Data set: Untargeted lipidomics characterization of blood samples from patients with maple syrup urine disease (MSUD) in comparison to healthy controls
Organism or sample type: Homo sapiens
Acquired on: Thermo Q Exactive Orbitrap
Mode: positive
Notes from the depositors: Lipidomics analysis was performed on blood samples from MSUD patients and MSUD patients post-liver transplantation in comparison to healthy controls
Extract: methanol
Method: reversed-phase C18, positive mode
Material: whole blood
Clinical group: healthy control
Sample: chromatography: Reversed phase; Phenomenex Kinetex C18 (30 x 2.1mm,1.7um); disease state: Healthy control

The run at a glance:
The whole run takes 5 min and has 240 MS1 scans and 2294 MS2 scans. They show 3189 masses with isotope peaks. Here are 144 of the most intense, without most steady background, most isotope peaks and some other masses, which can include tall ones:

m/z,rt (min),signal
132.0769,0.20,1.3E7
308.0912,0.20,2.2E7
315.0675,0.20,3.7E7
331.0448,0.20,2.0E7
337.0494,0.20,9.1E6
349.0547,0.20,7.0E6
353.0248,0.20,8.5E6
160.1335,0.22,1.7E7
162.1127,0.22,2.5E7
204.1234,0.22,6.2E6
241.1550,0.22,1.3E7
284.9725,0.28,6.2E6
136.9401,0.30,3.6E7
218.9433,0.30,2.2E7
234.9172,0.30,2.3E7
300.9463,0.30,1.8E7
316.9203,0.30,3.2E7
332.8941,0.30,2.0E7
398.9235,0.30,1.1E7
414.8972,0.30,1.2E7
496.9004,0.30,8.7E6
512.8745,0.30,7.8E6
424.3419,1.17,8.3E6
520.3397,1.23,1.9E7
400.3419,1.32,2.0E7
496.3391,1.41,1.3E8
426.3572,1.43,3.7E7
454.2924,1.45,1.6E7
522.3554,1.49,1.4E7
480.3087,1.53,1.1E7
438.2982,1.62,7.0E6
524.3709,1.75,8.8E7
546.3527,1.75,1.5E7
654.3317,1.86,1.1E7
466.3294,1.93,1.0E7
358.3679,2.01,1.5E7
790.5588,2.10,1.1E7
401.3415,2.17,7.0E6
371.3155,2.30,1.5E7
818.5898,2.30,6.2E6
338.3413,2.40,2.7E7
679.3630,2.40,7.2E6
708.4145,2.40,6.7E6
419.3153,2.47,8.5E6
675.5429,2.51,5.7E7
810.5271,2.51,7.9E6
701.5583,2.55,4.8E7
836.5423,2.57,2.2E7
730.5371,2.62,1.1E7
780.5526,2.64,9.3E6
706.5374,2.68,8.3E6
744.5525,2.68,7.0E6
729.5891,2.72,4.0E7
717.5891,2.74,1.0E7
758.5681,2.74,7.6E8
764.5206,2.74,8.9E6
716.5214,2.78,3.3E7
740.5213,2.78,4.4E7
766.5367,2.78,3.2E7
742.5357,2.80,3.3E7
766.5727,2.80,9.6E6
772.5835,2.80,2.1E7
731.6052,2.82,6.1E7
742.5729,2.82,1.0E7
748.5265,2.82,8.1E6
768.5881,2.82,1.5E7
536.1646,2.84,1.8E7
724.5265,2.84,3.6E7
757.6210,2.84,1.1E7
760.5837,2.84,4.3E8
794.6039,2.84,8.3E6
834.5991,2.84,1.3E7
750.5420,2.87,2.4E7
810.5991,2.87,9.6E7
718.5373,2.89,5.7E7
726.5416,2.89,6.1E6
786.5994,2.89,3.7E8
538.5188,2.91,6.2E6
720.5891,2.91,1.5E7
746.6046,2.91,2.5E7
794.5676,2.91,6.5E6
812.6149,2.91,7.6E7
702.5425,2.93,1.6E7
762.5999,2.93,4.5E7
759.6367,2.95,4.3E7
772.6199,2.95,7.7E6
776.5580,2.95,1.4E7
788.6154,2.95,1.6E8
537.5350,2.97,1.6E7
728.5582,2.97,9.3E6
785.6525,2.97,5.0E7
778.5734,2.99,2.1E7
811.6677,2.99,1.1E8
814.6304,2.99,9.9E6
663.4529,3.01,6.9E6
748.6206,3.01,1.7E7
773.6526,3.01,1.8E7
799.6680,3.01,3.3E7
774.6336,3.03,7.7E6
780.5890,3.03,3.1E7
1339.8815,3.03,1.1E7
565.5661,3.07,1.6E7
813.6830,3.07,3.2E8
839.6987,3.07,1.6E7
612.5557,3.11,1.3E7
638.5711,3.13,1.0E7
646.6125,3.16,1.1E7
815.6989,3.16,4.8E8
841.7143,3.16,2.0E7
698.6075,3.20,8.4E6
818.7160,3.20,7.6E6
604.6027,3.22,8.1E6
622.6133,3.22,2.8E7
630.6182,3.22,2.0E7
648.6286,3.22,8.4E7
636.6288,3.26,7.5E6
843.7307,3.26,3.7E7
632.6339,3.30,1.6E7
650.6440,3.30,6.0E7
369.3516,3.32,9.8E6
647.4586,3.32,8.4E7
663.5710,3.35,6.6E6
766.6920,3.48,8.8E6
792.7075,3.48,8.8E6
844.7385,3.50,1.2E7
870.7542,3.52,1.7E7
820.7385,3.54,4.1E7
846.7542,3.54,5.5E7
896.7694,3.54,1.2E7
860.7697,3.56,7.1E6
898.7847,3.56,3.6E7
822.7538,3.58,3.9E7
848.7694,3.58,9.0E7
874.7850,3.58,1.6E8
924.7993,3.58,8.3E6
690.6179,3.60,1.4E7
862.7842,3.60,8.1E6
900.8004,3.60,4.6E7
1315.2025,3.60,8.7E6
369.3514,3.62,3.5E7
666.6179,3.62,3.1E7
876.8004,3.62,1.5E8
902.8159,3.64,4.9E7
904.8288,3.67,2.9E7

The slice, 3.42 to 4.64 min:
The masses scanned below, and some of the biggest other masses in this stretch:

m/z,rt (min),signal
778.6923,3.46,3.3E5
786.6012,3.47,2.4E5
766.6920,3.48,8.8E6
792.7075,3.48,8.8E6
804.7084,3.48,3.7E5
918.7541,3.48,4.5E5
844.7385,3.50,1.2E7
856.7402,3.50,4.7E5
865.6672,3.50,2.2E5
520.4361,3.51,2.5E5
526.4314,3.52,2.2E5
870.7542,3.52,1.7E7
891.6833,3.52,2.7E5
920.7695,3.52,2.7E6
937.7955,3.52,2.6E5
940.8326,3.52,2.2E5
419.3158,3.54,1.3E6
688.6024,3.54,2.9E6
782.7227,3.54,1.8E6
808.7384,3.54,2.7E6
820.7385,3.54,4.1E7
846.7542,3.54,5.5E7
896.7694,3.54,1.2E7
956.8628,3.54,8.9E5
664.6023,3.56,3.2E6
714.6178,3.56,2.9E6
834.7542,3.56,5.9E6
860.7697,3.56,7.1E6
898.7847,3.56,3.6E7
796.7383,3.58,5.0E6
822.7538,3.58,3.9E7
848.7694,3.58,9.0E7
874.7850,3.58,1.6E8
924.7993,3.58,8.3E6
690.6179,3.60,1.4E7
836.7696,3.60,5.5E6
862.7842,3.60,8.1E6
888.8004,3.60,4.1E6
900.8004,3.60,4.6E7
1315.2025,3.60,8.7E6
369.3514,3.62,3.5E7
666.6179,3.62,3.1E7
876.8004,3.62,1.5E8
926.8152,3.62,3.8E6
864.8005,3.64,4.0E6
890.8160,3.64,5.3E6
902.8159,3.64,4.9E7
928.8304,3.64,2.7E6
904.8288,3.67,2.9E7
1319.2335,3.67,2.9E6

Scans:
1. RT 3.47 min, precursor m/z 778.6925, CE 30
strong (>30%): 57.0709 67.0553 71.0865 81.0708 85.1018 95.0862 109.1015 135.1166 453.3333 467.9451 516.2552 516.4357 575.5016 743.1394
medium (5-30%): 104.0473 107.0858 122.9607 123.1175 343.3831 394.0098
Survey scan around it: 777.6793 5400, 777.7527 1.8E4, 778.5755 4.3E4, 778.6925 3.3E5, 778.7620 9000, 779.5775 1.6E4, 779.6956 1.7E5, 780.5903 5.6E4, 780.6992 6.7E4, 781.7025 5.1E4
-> Tentative composition C48H92NO6+.
Assigned peaks:
- 57.0709 C4H9+
- 67.0553 C5H7+
- 71.0865 C5H11+
- 81.0708 C6H9+
- 85.1018 C6H13+
- 95.0862 C7H11+
- 107.0858 C8H11+
- 109.1015 C8H13+
- 123.1175 C9H15+

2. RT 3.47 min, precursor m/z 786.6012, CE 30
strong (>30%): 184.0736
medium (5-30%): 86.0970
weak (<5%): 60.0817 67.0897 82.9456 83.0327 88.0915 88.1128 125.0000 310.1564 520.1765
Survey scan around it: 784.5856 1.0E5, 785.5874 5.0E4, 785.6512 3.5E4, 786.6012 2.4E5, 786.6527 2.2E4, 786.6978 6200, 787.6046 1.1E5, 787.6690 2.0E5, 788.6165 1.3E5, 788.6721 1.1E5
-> Fragments are those of a phosphatidylcholine. Mass fits PC 36:2, C44H84NO8P, as [M+H]+.
Assigned peaks:
- 86.0970 C5H12N+
- 184.0736 C5H15NO4P+

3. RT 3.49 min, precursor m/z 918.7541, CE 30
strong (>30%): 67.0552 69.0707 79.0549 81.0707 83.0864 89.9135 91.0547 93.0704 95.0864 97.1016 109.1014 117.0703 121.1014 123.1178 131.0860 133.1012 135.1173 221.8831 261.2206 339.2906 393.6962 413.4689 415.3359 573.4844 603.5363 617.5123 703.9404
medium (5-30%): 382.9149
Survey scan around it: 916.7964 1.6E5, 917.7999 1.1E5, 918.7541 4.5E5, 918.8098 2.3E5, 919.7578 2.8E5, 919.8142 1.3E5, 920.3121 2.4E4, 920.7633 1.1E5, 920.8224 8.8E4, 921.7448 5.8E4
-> Tentative composition C59H100NO6+.
Assigned peaks:
- 67.0552 C5H7+
- 69.0707 C5H9+
- 79.0549 C6H7+
- 81.0707 C6H9+
- 83.0864 C6H11+
- 91.0547 C7H7+
- 93.0704 C7H9+
- 95.0864 C7H11+
- 97.1016 C7H13+
- 109.1014 C8H13+
- 117.0703 C9H9+
- 121.1014 C9H13+
- 123.1178 C9H15+
- 131.0860 C10H11+
- 133.1012 C10H13+
- 135.1173 C10H15+
- 339.2906 C21H39O3+
- 603.5363 C39H71O4+

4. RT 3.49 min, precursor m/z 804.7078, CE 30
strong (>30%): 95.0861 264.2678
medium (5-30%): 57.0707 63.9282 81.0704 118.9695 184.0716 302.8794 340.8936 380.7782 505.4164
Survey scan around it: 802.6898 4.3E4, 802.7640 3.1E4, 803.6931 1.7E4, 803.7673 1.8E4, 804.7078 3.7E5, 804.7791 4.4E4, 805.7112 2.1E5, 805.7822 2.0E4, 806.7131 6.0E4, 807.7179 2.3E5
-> Tentative composition C48H95NNaO6+. Another ion of the same compound would help confirm this.
Assigned peaks:
- 57.0707 C4H9+
- 81.0704 C6H9+
- 95.0861 C7H11+
- 264.2678 C16H35NNa+

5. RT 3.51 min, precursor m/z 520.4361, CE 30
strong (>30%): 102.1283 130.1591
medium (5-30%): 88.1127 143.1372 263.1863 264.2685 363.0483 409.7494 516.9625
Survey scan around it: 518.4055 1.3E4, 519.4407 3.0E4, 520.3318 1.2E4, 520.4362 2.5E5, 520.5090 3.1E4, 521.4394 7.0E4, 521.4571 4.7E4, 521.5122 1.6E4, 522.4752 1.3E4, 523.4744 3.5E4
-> Formula candidates: C32H58NO4+, score 0.24. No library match.

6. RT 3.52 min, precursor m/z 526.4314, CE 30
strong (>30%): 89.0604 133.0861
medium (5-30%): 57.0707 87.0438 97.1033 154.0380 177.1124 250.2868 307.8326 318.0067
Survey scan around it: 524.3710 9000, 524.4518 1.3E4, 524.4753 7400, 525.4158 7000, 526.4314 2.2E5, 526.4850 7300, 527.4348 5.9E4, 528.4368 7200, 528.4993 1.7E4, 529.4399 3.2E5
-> Tentative composition C27H60NO8+.
Assigned peaks:
- 57.0707 C4H9+
- 87.0438 C4H7O2+
Chance of each structure for C27H56O8 [M+NH4]+:
- CCCCCCCCCCCCCOCCOCCOCCOCCOCCOCCOCCO, p=0.23
- CC(C)CCCCCCCCCCOCCOCCOCCOCCOCCOCCOCCO, p=0.03
- CCCCCCCCCCCC(C)OCCOCCOCCOCCOCCOCCOCCO (in silico), p=0.03
- something else, p=0.71

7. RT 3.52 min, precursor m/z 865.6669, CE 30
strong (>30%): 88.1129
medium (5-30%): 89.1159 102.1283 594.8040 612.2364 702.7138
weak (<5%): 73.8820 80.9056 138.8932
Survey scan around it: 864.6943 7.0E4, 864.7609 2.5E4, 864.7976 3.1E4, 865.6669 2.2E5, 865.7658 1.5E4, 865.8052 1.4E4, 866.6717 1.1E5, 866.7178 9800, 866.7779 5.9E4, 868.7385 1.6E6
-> No formula scored well. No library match.

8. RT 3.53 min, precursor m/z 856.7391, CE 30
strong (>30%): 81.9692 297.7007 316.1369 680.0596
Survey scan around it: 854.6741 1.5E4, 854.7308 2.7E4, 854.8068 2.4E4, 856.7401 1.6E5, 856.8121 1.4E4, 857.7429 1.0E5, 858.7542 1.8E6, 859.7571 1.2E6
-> Tentative composition C54H98NO6+. A better scan would help confirm this. Much of the strong signal is not assigned to this ion.

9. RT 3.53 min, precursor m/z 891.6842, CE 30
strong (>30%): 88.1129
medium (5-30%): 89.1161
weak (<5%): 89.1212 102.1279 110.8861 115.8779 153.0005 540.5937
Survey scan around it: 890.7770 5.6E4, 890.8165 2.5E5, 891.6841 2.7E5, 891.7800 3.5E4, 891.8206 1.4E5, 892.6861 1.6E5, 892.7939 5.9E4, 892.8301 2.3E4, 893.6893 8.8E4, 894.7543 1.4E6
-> Ion formula C55H96KO6+; adduct and structure open. Another ion of the same compound would help confirm this. Much of the strong signal is not assigned to this ion.

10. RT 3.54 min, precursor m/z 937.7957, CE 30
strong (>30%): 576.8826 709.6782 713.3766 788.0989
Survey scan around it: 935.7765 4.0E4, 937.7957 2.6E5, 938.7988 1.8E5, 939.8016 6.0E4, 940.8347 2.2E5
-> Tentative composition C59H105N2O6+. Another ion of the same compound would help confirm this. Much of the strong signal is not assigned to this ion.

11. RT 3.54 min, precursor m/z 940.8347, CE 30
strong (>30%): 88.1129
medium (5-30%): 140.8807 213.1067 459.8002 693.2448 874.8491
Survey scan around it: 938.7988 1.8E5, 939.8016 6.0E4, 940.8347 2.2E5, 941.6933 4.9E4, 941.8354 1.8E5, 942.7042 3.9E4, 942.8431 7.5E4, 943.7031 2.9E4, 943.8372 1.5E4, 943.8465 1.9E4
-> Tentative composition C60H110NO6+. A better scan would help confirm this.

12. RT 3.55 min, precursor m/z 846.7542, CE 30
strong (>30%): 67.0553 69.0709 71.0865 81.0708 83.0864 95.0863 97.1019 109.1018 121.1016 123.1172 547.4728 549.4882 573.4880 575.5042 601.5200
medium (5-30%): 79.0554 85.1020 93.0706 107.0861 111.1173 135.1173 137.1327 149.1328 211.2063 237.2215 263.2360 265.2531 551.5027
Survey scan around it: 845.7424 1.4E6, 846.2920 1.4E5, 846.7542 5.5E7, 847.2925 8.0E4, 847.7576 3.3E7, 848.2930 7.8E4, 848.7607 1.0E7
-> triacylglycerol; TG 50:3; C53H96O6; [M+NH4]+.
Assigned peaks:
- 67.0553 C5H7+
- 69.0709 C5H9+
- 71.0865 C5H11+
- 79.0554 C6H7+
- 81.0708 C6H9+
- 83.0864 C6H11+
- 85.1020 C6H13+
- 93.0706 C7H9+
- 95.0863 C7H11+
- 97.1019 C7H13+
- 107.0861 C8H11+
- 109.1018 C8H13+
- 111.1173 C8H15+
- 121.1016 C9H13+
- 123.1172 C9H15+
- 135.1173 C10H15+
- 137.1327 C10H17+
- 149.1328 C11H17+
- 211.2063 C14H27O+

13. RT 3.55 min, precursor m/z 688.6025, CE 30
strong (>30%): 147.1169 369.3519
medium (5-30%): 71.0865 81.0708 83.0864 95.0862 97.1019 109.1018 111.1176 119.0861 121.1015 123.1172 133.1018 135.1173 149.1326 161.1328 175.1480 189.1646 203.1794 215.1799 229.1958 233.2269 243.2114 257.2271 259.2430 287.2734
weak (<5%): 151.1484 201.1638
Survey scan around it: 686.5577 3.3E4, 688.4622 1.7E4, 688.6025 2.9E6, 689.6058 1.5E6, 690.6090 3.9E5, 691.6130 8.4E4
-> cholesteryl ester; CE 20:5; C47H74O2; [M+NH4]+. The chain is known only by its carbons and double bonds.
Assigned peaks:
- 71.0865 C5H11+
- 81.0708 C6H9+
- 83.0864 C6H11+
- 95.0862 C7H11+
- 97.1019 C7H13+
- 109.1018 C8H13+
- 111.1176 C8H15+
- 119.0861 C9H11+
- 121.1015 C9H13+
- 123.1172 C9H15+
- 133.1018 C10H13+
- 135.1173 C10H15+
- 147.1169 C11H15+
- 149.1326 C11H17+
- 151.1484 C11H19+
- 161.1328 C12H17+
- 189.1646 C14H21+
- 215.1799 C16H23+
- 229.1958 C17H25+
- 233.2269 C17H29+
- 243.2114 C18H27+
- 257.2271 C19H29+
- 259.2430 C19H31+

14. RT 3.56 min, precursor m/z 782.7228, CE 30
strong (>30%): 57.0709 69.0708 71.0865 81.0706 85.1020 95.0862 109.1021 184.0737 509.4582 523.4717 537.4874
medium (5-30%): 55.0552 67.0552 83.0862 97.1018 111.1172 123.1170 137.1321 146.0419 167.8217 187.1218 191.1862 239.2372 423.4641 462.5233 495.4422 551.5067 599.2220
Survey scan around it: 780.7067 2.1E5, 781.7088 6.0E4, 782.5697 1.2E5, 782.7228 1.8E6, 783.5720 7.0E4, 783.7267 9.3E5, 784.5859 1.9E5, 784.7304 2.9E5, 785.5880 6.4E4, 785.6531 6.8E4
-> Lipid: TG 45:0 (C48H92O6, [M+NH4]+).
Assigned peaks:
- 55.0552 C4H7+
- 57.0709 C4H9+
- 67.0552 C5H7+
- 69.0708 C5H9+
- 71.0865 C5H11+
- 81.0706 C6H9+
- 83.0862 C6H11+
- 85.1020 C6H13+
- 95.0862 C7H11+
- 97.1018 C7H13+
- 109.1021 C8H13+
- 111.1172 C8H15+
- 123.1170 C9H15+
- 495.4422 C31H59O4+
- 509.4582 C32H61O4+
- 551.5067 C35H67O4+

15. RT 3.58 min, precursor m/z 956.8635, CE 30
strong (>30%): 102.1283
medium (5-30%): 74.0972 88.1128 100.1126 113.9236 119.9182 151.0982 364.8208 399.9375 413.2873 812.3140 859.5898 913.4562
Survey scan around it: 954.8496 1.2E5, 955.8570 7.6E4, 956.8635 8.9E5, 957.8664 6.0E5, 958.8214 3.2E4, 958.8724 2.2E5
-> Tentative composition C61H114NO6+. A better scan would help confirm this.
Assigned peaks:
- 151.0982 C6H15O4+
- 413.2873 C30H37O+

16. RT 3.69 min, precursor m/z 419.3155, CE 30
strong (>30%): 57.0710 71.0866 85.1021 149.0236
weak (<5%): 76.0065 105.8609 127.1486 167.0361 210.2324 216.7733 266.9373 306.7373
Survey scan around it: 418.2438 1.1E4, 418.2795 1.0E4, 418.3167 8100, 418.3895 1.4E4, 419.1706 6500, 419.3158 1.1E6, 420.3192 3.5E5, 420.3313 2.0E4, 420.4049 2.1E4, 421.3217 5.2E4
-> Formula candidates: C26H43O4+, score 0.88. Assuming C26H43O4+: fragment formulas: 149.0236 C8H5O3+, 85.1021 C6H13+, 71.0866 C5H11+, 57.0710 C4H9+. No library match. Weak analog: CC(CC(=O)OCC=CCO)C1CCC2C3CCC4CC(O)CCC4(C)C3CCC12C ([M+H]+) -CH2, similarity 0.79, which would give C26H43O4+.

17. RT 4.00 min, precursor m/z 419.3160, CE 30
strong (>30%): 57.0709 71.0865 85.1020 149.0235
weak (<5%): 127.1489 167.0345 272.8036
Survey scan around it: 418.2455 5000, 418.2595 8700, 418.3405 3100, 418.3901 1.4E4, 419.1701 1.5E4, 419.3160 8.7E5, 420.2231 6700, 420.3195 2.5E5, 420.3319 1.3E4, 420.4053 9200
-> No formula scored well. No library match.

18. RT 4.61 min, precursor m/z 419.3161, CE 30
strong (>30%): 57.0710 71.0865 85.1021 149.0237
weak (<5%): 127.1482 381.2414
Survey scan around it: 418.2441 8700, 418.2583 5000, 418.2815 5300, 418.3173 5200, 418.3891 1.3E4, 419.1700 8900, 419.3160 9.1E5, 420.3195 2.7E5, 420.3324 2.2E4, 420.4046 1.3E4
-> Formula candidates: C26H43O4+, score 0.79. Top candidate: [M+H]+ of C26H42O4. Assuming C26H43O4+: fragment formulas: 149.0237 C8H5O3+, 127.1482 C9H19+, 85.1021 C6H13+, 71.0865 C5H11+, 57.0710 C4H9+. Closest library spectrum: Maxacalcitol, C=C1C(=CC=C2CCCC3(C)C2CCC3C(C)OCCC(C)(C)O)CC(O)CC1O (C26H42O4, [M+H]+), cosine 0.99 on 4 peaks; too weak to name it.

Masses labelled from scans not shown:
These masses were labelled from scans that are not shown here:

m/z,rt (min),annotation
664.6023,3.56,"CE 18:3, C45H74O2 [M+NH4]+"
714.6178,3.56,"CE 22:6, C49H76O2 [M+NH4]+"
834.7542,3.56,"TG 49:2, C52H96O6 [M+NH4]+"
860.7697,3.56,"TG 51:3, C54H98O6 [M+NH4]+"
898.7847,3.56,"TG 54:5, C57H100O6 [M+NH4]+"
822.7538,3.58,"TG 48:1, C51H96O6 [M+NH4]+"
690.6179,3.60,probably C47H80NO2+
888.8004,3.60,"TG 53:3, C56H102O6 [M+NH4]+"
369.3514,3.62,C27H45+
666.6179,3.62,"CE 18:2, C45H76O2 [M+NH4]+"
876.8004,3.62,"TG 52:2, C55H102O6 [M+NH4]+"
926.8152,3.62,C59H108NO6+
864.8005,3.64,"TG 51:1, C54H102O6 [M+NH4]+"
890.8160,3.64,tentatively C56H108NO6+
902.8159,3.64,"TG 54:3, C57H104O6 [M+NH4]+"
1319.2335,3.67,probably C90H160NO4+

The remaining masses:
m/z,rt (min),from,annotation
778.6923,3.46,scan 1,tentatively C48H92NO6+
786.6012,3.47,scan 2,"PC 36:2, C44H84NO8P [M+H]+"
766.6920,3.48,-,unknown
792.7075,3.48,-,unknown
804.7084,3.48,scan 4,tentatively C48H95NNaO6+
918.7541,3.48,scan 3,tentatively C59H100NO6+
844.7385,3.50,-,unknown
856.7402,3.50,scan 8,tentatively C54H98NO6+ (the spectrum may be mixed)
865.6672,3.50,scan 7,unknown
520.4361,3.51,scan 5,unknown
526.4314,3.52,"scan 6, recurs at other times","tentatively C27H60NO8+ (perhaps background, or a peak's tail)"
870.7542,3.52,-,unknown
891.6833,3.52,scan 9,probably C55H96KO6+ (the spectrum may be mixed)
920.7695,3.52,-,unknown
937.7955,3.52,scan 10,tentatively C59H105N2O6+ (the spectrum may be mixed)
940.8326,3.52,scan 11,tentatively C60H110NO6+
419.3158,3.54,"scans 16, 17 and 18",unknown
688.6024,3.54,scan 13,"CE 20:5, C47H74O2 [M+NH4]+"
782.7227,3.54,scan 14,"TG 45:0, C48H92O6 [M+NH4]+"
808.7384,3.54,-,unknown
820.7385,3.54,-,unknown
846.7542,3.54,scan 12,"TG 50:3, C53H96O6 [M+NH4]+"
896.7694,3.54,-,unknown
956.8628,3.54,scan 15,tentatively C61H114NO6+
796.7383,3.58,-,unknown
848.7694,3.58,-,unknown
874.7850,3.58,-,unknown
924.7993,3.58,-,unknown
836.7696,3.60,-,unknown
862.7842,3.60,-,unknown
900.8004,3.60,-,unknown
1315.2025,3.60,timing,probably [2M+NH4]+ of the molecule that gives 666.6179 (CE 18:2)
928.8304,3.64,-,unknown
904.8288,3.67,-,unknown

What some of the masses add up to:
- At 3.62 min, 2 masses probably come from one molecule, CE 18:2 (C45H76O2): 666.6179 [M+NH4]+ and 1315.2025 [2M+NH4]+.